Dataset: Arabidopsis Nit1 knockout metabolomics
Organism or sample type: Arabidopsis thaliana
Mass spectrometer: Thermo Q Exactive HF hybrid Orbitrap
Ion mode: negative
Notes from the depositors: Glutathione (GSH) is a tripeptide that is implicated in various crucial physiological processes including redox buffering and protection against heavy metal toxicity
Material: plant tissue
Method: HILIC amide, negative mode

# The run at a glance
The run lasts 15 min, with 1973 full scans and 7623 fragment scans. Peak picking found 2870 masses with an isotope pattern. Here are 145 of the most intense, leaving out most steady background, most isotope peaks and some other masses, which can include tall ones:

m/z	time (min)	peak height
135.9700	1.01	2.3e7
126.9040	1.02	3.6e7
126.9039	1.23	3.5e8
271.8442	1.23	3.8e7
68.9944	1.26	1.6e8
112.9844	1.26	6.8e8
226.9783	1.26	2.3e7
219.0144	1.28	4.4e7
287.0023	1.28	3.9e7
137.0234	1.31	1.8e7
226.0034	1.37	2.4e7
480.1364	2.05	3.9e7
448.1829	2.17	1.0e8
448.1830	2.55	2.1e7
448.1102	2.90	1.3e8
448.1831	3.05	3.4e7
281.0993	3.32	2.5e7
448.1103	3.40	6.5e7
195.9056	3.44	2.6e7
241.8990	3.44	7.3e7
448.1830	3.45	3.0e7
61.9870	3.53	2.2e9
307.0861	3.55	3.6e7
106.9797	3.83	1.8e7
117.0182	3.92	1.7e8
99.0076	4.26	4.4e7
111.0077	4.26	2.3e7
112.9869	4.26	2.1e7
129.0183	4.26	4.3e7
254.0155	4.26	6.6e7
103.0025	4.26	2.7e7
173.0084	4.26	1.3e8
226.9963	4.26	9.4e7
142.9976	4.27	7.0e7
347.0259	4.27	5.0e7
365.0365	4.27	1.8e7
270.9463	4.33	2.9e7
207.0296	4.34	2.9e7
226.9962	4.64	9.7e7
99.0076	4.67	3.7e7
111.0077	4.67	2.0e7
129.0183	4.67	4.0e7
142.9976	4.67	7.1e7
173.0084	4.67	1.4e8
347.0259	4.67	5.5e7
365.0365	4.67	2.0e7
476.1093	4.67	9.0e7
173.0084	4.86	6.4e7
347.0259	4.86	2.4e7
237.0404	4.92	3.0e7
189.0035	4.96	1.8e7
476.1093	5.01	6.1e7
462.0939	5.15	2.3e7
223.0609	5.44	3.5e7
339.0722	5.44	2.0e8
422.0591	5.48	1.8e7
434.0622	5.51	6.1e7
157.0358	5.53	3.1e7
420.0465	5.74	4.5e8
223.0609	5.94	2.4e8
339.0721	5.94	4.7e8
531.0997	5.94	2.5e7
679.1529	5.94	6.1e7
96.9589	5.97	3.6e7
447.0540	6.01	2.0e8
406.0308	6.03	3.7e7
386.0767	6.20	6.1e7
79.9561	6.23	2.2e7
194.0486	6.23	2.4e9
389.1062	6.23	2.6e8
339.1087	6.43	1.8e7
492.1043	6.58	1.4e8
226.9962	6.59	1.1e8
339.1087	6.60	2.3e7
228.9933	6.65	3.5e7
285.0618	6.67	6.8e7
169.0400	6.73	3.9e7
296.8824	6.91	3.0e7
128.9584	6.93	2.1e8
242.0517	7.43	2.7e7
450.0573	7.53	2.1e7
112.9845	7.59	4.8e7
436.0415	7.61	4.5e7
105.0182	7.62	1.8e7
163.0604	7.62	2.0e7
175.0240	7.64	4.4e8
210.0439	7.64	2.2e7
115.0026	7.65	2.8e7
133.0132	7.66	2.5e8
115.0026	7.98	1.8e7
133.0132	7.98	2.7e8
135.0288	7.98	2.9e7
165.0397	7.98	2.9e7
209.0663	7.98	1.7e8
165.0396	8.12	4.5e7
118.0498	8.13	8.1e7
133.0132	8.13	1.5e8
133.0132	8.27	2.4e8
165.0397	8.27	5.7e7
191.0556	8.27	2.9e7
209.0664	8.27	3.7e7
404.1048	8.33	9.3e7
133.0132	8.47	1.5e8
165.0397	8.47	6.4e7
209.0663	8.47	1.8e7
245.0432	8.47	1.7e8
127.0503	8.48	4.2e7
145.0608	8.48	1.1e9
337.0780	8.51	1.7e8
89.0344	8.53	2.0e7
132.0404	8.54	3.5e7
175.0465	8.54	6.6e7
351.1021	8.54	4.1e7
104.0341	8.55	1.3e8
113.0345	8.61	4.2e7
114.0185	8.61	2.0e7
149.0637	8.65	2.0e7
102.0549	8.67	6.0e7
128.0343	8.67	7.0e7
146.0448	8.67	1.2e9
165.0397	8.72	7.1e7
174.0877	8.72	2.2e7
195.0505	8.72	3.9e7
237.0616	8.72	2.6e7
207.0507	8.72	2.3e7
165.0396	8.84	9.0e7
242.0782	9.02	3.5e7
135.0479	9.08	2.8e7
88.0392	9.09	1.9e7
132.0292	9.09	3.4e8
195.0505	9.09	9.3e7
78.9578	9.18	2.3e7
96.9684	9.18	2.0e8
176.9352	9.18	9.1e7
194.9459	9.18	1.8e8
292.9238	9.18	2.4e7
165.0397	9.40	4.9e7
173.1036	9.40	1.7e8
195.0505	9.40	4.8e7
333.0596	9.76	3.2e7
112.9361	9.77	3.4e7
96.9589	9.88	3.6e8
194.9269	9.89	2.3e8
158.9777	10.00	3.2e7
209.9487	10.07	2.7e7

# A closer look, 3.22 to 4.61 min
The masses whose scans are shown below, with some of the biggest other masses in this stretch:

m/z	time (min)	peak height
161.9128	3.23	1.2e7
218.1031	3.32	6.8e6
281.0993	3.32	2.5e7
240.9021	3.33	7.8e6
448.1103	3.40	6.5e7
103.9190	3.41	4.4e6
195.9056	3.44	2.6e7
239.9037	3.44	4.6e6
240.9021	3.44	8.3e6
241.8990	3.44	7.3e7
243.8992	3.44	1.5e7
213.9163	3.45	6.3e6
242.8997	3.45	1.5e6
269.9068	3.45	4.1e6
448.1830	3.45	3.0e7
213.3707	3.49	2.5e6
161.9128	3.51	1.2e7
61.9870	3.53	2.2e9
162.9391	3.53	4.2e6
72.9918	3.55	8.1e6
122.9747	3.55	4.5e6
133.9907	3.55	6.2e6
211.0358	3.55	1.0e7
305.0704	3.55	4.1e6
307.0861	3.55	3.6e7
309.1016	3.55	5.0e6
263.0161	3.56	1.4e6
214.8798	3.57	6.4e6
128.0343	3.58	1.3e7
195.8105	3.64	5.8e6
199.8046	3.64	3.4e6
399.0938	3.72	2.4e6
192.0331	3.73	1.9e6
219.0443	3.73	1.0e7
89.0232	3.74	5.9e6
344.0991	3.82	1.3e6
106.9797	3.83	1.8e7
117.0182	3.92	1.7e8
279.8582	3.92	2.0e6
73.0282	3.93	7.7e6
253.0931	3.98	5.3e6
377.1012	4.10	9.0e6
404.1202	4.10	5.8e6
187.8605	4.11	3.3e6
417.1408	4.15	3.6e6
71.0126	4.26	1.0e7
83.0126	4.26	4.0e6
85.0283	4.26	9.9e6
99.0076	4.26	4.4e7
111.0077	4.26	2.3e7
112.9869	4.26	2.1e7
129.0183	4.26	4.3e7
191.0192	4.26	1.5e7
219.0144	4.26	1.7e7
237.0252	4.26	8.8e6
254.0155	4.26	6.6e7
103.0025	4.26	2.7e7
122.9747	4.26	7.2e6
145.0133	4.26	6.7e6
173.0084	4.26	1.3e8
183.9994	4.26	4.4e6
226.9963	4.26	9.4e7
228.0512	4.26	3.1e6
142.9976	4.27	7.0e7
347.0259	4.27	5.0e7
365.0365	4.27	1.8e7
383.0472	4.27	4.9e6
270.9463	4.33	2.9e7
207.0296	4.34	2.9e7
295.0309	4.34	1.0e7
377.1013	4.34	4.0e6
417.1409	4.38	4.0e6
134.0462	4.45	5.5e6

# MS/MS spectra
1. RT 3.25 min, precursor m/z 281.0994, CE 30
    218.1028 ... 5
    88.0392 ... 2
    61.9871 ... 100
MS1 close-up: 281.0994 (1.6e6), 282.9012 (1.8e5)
Ion formula C9H17N2O8-; adduct and structure open. Confidence 0.96.

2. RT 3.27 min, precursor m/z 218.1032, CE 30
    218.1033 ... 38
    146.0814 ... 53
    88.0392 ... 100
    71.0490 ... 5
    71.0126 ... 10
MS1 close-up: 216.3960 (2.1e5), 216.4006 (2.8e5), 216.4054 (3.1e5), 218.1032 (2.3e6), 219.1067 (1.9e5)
C9H17NO5, seen as [M-H]-. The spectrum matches pantothenic acid, CC(C)(CO)C(O)C(=O)NCCC(=O)O (MSI level 2). Regioisomers cannot be ruled out by MS2.
Assigned peaks:
- m/z 71.0126 C3H3O2- loss of C6H13NO3
- m/z 71.0490 C4H7O- (*C(C)(C)CO)
- m/z 88.0392 C3H6NO2- loss of C6H10O3
- m/z 146.0814 C6H12NO3- (*NC(=O)C(O)C(C)(C)CO)
- m/z 218.1033 C9H16NO5- precursor

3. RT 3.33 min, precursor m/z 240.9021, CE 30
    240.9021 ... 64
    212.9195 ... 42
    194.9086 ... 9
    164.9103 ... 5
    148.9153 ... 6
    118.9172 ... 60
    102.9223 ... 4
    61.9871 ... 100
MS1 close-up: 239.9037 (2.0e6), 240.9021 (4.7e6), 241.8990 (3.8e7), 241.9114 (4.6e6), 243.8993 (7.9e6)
Reads as inorganic or metal-containing ion. Confidence 0.80.

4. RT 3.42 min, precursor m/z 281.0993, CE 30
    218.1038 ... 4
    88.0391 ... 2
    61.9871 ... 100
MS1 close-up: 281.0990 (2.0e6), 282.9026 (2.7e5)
Elutes with scan 2, and together they fit one molecule, C9H17NO5, as [M-H]- there and [M+NO3]- here. That would make the ion C9H17N2O8-.

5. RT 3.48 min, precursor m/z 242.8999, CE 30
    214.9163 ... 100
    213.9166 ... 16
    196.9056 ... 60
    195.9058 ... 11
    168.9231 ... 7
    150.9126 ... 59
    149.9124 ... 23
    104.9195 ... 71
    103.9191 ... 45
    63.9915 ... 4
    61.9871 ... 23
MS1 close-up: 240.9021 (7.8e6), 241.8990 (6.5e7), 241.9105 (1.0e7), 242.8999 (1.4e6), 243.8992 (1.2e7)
Reads as inorganic or metal-containing ion. Confidence 0.80.

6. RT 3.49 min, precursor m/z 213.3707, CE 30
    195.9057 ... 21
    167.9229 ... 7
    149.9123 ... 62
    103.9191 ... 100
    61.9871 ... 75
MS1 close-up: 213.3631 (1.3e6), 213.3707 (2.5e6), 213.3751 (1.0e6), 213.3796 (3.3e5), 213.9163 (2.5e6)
Reads as inorganic or metal-containing ion. Confidence 0.80. The spectrum may be mixed.

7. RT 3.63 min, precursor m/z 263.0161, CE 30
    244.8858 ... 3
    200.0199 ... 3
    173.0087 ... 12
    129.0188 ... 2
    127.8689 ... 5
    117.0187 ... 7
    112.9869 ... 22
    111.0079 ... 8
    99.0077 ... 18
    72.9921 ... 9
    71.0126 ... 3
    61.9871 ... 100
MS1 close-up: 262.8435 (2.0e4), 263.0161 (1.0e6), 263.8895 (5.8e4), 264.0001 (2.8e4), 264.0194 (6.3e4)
Ion formula probably C7H7N2O9-. Confidence 0.70.
Assigned peaks:
- m/z 72.9921 C2HO3- loss of C5H6N2O6
- m/z 99.0077 C4H3O3- loss of C3H4N2O6
- m/z 111.0079 C5H3O3- loss of C2H4N2O6
- m/z 112.9869 C4HO4- loss of C3H6N2O5
- m/z 117.0187 C4H5O4- loss of C3H2N2O5
- m/z 173.0087 C6H5O6- loss of CH2N2O3

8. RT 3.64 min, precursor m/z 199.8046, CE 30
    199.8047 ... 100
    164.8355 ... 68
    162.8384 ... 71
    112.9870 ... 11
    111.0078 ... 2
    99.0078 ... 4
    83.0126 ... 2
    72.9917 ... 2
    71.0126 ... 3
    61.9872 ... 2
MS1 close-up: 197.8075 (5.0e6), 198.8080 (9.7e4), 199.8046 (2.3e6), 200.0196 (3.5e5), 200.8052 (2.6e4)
Reads as inorganic or metal-containing ion. Confidence 0.80.

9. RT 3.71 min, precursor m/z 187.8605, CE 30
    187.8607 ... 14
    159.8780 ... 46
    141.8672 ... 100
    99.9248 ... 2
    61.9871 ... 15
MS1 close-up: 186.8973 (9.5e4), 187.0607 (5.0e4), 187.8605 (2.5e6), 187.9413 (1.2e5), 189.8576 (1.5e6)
Reads as inorganic or metal-containing ion. Confidence 0.80.

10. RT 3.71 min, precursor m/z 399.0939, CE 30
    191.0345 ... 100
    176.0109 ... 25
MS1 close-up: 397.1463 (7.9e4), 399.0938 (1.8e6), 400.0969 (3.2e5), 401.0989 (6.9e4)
Tentatively Scopolin, COc1cc2ccc(=O)oc2cc1OC1OC(CO)C(O)C(O)C1O or a related isomer (C16H18O9, [M+HCOO]-). Confidence 0.57.
Assigned peaks:
- m/z 191.0345 C10H7O4-

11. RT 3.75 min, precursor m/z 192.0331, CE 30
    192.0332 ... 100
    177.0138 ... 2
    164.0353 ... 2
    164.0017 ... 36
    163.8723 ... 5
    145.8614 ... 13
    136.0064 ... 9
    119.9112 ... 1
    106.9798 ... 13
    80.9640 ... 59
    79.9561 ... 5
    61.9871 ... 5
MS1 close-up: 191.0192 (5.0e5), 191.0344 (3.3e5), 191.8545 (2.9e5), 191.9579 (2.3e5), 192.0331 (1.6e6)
Reads as inorganic or metal-containing ion. Confidence 0.80.

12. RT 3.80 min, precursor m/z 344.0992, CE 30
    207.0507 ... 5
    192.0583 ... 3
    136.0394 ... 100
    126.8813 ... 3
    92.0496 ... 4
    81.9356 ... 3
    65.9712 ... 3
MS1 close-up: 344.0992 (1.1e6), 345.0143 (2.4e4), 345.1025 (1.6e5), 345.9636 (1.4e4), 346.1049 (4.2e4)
Ion formula probably C14H18NO9-. Confidence 0.70.
Chance of each structure for C13H17NO7 [M+HCOO]-:
- 22% anthraniloyl-O-glucose, Nc1ccccc1C(=O)OC1OC(CO)C(O)C(O)C1O
- 9% NC(=O)c1ccc(OC2OC(CO)C(O)C(O)C2O)cc1
- 7% p-PAPA-Glc, Nc1ccc(C(=O)OC2OC(CO)C(O)C(O)C2O)cc1
- 4% NC(=O)c1cccc(OC2OC(CO)C(O)C(O)C2O)c1
- 58% not listed
Assigned peaks:
- m/z 92.0496 C6H6N-
- m/z 136.0394 C7H6NO2-
- m/z 207.0507 C7H11O7- loss of C7H7NO2

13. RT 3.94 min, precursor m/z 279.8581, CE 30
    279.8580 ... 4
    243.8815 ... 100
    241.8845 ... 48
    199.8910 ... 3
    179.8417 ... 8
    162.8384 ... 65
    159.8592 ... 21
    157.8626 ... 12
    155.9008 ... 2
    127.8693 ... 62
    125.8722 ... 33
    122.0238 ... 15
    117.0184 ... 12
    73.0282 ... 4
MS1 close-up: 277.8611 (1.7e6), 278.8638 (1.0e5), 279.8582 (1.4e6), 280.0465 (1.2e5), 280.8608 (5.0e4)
Reads as inorganic or metal-containing ion. Confidence 0.80.

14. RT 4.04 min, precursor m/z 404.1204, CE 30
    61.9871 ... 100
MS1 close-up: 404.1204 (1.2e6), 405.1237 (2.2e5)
Ion formula probably C16H22NO11-. Another ion of the same compound would help confirm this. Confidence 0.62.

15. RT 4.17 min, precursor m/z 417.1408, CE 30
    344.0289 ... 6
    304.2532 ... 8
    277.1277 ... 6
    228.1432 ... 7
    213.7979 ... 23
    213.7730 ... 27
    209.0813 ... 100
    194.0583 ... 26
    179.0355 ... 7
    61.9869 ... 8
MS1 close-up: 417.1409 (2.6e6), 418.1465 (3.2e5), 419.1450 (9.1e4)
[M+HCOO]- of C17H24O9; probably Syringin, COc1cc(C=CCO)cc(OC)c1OC1OC(CO)C(O)C(O)C1O or a near isomer. Confidence 0.73.
Assigned peaks:
- m/z 209.0813 C11H13O4-
- m/z 277.1277 C12H21O7- loss of C6H4O4

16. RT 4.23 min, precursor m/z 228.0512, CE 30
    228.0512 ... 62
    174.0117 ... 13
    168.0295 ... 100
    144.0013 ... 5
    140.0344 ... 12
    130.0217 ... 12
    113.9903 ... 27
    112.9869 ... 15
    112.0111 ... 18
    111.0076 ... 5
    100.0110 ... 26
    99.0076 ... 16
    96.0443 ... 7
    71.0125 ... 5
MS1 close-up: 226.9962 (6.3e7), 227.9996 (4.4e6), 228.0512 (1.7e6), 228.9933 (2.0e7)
Neutral losses: C2H4O2 to 168.0295. Tentative formulas, best first: C9H10NO6-, score 0.74. If right, neutral C9H11NO6, [M-H]-. Assuming C9H10NO6-: fragments: 168.0295 C7H6NO4-, 140.0344 C6H6NO3-, 112.9869 C4HO4-, 111.0076 C5H3O3-, 99.0076 C4H3O3-, 96.0443 C5H6NO-, 71.0125 C3H3O2-. The spectrum may be mixed.

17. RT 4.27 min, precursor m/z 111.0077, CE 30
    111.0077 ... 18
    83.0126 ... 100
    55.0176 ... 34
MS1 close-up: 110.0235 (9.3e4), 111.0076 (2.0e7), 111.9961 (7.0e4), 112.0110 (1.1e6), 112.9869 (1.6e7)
Ion C5H3O3-, likely [M-H]- of C5H4O3; structure open. Confidence 0.87.
Chance of each structure for C5H4O3 [M-H]-:
- 19% 3-hydroxy-2H-pyran-2-one, O=c1occcc1O
- 7% 3-Hydroxy-4H-pyran-4-one, O=c1ccocc1O
- 6% 4-hydroxyfuran-3-carbaldehyde, O=Cc1cocc1O
- 4% 5-hydroxyfuran-2-carbaldehyde, O=Cc1ccc(O)o1
- 3% 5-oxo-2H-furan-3-carbaldehyde, O=CC1=CC(=O)OC1
- 61% not listed
Assigned peaks:
- m/z 55.0176 C3H3O- loss of C2O2
- m/z 83.0126 C4H3O2- loss of CO
- m/z 111.0077 C5H3O3- precursor

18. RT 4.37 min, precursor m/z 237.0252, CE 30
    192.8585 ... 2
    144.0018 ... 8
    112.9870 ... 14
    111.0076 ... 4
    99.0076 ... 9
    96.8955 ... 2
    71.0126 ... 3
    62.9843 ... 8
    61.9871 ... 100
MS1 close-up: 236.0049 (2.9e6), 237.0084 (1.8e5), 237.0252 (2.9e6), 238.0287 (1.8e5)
Reads as inorganic or metal-containing ion. Confidence 0.80.

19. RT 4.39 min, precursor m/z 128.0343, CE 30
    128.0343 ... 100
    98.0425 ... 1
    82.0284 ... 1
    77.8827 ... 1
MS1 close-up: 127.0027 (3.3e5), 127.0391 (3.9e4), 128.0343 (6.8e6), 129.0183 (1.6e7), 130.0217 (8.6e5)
Ion formula C5H6NO3-; adduct and structure open. This scan alone may not settle the call. Confidence 0.90.
Assigned peaks:
- m/z 82.0284 C4H4NO- loss of CH2O2
- m/z 128.0343 C5H6NO3- precursor

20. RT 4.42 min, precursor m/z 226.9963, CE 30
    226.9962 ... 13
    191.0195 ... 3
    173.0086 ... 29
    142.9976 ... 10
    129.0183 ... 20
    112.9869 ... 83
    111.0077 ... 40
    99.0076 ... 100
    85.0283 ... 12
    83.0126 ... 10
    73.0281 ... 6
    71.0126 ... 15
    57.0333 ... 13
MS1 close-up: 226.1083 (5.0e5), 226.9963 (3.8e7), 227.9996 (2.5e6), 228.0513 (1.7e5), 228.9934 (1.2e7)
Ion C6H8ClO7-, likely [M-H]- of C6H9ClO7; structure open. Confidence 0.81.
Chance of each structure:
- 8% O=C1OC(C(O)CO)C2(O)OC12O as [M+Cl]-
- 7% 5-[(1S)-1,2-dihydroxyethyl]-4-hydroperoxyoxolane-2,3-dione, O=C1OC(C(O)CO)C(OO)C1=O as [M+Cl]-
- 6% 5-[(1S)-1,2-dihydroxyethyl]-3,3-dihydroxyoxolane-2,4-dione, O=C1OC(C(O)CO)C(=O)C1(O)O as [M+Cl]-
- 4% O=C(O)C(O)C(O)C(Cl)C(O)C(=O)O as [M-H]- (in silico)
- 75% not listed
Assigned peaks:
- m/z 57.0333 C3H5O- loss of C3H3ClO6
- m/z 71.0126 C3H3O2- loss of C3H5ClO5
- m/z 73.0281 C3H5O2- loss of C3H3ClO5
- m/z 83.0126 C4H3O2- loss of C2H5ClO5
- m/z 85.0283 C4H5O2- loss of C2H3ClO5
- m/z 99.0076 C4H3O3- loss of C2H5ClO4
- m/z 111.0077 C5H3O3-
- m/z 112.9869 C4HO4-
- m/z 129.0183 C5H5O4- loss of CH3ClO3
- m/z 142.9976 C5H3O5-
- m/z 173.0086 C6H5O6-
- m/z 226.9962 C6H8ClO7- precursor

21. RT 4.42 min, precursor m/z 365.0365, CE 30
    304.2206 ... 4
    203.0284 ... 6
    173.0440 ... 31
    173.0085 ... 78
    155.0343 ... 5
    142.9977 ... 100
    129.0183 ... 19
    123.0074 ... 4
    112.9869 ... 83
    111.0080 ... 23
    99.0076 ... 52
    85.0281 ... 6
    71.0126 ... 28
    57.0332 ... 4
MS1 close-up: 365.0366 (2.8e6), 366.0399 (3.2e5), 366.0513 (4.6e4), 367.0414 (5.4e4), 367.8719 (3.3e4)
Ion formula probably C12H13O13-. Another ion of the same compound would help confirm this. Confidence 0.89.
Assigned peaks:
- m/z 57.0332 C3H5O-
- m/z 71.0126 C3H3O2-
- m/z 85.0281 C4H5O2-
- m/z 99.0076 C4H3O3-
- m/z 111.0080 C5H3O3-
- m/z 112.9869 C4HO4-
- m/z 129.0183 C5H5O4-
- m/z 142.9977 C5H3O5-
- m/z 155.0343 C7H7O4-
- m/z 173.0085 C6H5O6- loss of C6H8O7
- m/z 173.0440 C7H9O5- loss of C5H4O8

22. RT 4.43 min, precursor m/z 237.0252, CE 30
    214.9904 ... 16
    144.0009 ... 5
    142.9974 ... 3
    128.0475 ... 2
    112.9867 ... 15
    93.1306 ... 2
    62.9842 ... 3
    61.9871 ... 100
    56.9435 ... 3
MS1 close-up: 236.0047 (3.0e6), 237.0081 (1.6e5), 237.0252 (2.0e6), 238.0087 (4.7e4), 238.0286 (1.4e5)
Reads as inorganic or metal-containing ion. Confidence 0.80.

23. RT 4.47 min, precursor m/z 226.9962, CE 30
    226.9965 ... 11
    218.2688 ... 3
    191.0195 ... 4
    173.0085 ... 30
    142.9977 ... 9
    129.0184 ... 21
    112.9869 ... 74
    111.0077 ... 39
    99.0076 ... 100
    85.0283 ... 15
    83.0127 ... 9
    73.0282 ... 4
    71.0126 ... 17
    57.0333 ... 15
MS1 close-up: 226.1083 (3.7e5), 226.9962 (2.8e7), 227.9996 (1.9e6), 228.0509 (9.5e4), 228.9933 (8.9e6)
Ion C6H8ClO7-, likely [M-H]- of C6H9ClO7; structure open. Confidence 0.81.
Chance of each structure:
- 8% O=C1OC(C(O)CO)C2(O)OC12O as [M+Cl]-
- 7% 5-[(1S)-1,2-dihydroxyethyl]-4-hydroperoxyoxolane-2,3-dione, O=C1OC(C(O)CO)C(OO)C1=O as [M+Cl]-
- 6% 5-[(1S)-1,2-dihydroxyethyl]-3,3-dihydroxyoxolane-2,4-dione, O=C1OC(C(O)CO)C(=O)C1(O)O as [M+Cl]-
- 4% O=C(O)C(O)C(O)C(Cl)C(O)C(=O)O as [M-H]- (in silico)
- 75% not listed
Assigned peaks:
- m/z 57.0333 C3H5O- loss of C3H3ClO6
- m/z 71.0126 C3H3O2- loss of C3H5ClO5
- m/z 83.0127 C4H3O2- loss of C2H5ClO5
- m/z 85.0283 C4H5O2- loss of C2H3ClO5
- m/z 99.0076 C4H3O3- loss of C2H5ClO4
- m/z 111.0077 C5H3O3-
- m/z 112.9869 C4HO4-
- m/z 129.0184 C5H5O4- loss of CH3ClO3
- m/z 142.9977 C5H3O5-
- m/z 173.0085 C6H5O6-
- m/z 226.9965 C6H8ClO7- precursor

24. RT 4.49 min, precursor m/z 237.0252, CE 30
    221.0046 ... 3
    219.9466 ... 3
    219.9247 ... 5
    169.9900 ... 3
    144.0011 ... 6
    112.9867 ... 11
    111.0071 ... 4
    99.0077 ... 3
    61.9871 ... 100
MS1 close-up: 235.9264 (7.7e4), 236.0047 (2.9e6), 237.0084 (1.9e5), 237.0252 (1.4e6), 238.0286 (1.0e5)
Reads as inorganic or metal-containing ion. Confidence 0.80.

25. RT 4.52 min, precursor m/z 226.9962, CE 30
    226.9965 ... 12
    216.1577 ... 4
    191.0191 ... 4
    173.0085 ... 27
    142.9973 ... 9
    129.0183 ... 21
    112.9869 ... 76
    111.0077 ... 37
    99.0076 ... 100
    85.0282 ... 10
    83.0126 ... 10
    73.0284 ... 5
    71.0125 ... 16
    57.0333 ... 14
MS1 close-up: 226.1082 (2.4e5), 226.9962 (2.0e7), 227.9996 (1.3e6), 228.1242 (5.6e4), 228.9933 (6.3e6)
Ion C6H8ClO7-, likely [M-H]- of C6H9ClO7; structure open. Confidence 0.81.
Chance of each structure:
- 8% O=C1OC(C(O)CO)C2(O)OC12O as [M+Cl]-
- 7% 5-[(1S)-1,2-dihydroxyethyl]-4-hydroperoxyoxolane-2,3-dione, O=C1OC(C(O)CO)C(OO)C1=O as [M+Cl]-
- 6% 5-[(1S)-1,2-dihydroxyethyl]-3,3-dihydroxyoxolane-2,4-dione, O=C1OC(C(O)CO)C(=O)C1(O)O as [M+Cl]-
- 4% O=C(O)C(O)C(O)C(Cl)C(O)C(=O)O as [M-H]- (in silico)
- 75% not listed
Assigned peaks:
- m/z 57.0333 C3H5O- loss of C3H3ClO6
- m/z 71.0125 C3H3O2- loss of C3H5ClO5
- m/z 73.0284 C3H5O2- loss of C3H3ClO5
- m/z 83.0126 C4H3O2- loss of C2H5ClO5
- m/z 85.0282 C4H5O2- loss of C2H3ClO5
- m/z 99.0076 C4H3O3- loss of C2H5ClO4
- m/z 111.0077 C5H3O3-
- m/z 112.9869 C4HO4-
- m/z 129.0183 C5H5O4- loss of CH3ClO3
- m/z 142.9973 C5H3O5-
- m/z 173.0085 C6H5O6-
- m/z 226.9965 C6H8ClO7- precursor

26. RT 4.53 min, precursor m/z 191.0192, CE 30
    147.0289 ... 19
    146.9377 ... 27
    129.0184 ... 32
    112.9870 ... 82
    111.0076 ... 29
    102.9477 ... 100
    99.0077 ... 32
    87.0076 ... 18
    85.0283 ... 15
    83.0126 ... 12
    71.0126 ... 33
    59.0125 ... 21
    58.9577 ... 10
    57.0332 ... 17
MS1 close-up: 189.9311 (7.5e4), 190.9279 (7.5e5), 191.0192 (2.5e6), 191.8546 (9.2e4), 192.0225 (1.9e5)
Ion formula C6H7O7-; adduct and structure open. Confidence 1.00.
Assigned peaks:
- m/z 57.0332 C3H5O- loss of C3H2O6
- m/z 59.0125 C2H3O2- loss of C4H4O5
- m/z 71.0126 C3H3O2- loss of C3H4O5
- m/z 83.0126 C4H3O2- loss of C2H4O5
- m/z 85.0283 C4H5O2- loss of C2H2O5
- m/z 87.0076 C3H3O3- loss of C3H4O4
- m/z 99.0077 C4H3O3- loss of C2H4O4
- m/z 111.0076 C5H3O3- loss of CH4O4
- m/z 112.9870 C4HO4- loss of C2H6O3
- m/z 129.0184 C5H5O4- loss of CH2O3
- m/z 147.0289 C5H7O5- loss of CO2

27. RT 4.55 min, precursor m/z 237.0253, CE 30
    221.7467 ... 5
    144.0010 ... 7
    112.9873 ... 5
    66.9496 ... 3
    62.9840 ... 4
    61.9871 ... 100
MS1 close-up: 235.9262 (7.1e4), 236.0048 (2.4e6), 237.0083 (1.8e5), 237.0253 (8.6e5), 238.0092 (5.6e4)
Reads as inorganic or metal-containing ion. Confidence 0.80.

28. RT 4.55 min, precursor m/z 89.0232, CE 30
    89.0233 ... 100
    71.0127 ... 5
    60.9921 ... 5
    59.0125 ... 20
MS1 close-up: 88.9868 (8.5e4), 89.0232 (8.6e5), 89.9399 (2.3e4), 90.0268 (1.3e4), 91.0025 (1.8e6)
Ion C3H5O3-, likely [M-H]- of C3H6O3; structure open. Confidence 0.82.
Chance of each structure for C3H6O3 [M-H]-:
- 9% oxetane-2,2-diol, OC1(O)CCO1
- 9% cyclopropane-1,1,2-triol, OC1CC1(O)O
- 5% 3-(hydroxymethyl)oxiran-2-ol, OCC1OC1O
- 77% not listed
Assigned peaks:
- m/z 59.0125 C2H3O2- loss of CH2O
- m/z 60.9921 CHO3- loss of C2H4
- m/z 71.0127 C3H3O2- loss of H2O
- m/z 89.0233 C3H5O3- precursor

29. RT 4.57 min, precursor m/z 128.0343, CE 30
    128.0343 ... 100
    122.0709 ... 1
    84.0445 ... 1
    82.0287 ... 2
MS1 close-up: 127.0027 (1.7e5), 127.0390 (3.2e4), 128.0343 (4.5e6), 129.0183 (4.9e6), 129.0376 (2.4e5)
Ion formula probably C5H6NO3-. This scan alone may not settle the call. Confidence 0.89.
Assigned peaks:
- m/z 82.0287 C4H4NO- loss of CH2O2
- m/z 84.0445 C4H6NO- loss of CO2
- m/z 128.0343 C5H6NO3- precursor

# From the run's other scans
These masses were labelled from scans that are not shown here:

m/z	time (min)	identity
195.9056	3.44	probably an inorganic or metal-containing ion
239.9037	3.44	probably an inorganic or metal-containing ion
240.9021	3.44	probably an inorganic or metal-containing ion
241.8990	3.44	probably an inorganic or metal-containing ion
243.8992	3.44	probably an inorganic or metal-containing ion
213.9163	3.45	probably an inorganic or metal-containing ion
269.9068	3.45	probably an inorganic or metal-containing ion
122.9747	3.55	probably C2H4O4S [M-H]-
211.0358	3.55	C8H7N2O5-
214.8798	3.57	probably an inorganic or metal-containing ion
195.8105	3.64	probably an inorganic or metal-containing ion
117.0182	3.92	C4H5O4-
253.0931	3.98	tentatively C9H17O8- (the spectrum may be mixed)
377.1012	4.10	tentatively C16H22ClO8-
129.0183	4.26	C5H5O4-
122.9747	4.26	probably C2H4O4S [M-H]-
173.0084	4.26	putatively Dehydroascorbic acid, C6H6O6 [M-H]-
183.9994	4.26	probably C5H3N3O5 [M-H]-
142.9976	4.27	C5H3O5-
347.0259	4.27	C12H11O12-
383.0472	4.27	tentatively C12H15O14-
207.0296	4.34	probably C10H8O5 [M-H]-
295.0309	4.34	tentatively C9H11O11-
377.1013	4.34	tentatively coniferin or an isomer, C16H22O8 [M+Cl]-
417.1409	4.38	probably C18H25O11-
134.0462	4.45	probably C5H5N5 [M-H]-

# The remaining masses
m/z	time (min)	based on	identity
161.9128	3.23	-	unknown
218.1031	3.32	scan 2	putatively pantothenic acid, C9H17NO5 [M-H]-
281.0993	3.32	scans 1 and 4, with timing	probably [M+NO3]- of the molecule that gives 218.1031 (putatively pantothenic acid)
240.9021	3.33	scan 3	probably an inorganic or metal-containing ion
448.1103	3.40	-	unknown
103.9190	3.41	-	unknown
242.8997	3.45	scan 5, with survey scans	probably an isotope peak of 240.9021
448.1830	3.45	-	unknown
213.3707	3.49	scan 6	probably an inorganic or metal-containing ion
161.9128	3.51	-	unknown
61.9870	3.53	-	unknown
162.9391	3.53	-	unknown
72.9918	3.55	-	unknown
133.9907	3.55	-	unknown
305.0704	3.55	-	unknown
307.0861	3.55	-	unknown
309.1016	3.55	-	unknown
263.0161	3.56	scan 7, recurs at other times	tentatively C7H7N2O9- (perhaps background, or a peak's tail)
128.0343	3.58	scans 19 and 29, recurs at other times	probably C5H6NO3- (perhaps background, or a peak's tail)
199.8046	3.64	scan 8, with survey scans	probably an isotope peak of 197.8075
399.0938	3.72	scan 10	tentatively Scopolin or an isomer, C16H18O9 [M+HCOO]-
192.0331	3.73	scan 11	probably an inorganic or metal-containing ion
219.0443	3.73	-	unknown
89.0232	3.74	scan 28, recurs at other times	probably C3H6O3 [M-H]- (perhaps background, or a peak's tail)
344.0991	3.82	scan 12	tentatively C14H18NO9-
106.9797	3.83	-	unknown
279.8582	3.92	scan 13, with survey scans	probably an isotope peak of 277.8611
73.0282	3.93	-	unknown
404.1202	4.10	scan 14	tentatively C16H22NO11-
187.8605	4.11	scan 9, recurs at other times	probably an inorganic or metal-containing ion (perhaps background, or a peak's tail)
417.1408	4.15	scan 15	likely Syringin or an isomer, C17H24O9 [M+HCOO]-
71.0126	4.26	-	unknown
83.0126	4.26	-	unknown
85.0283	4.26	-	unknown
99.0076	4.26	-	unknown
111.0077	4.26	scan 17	probably C5H4O3 [M-H]-
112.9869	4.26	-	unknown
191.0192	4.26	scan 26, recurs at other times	C6H7O7- (perhaps background, or a peak's tail)
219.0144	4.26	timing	probably [M+HCOO]- of the molecule that gives 173.0084 (putatively Dehydroascorbic acid)
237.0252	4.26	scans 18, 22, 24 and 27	probably an inorganic or metal-containing ion
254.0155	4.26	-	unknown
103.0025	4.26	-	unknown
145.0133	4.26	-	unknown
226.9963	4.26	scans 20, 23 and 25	probably C6H9ClO7 [M-H]-
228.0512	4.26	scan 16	unknown
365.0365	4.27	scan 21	tentatively C12H13O13-
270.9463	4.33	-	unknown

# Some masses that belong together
- At 3.32 min, 2 masses probably come from one molecule, putatively pantothenic acid (C9H17NO5): 218.1031 [M-H]- and 281.0993 [M+NO3]-.
- At 4.26 min, 2 masses probably come from one molecule, putatively Dehydroascorbic acid (C6H6O6): 173.0084 [M-H]- and 219.0144 [M+HCOO]-.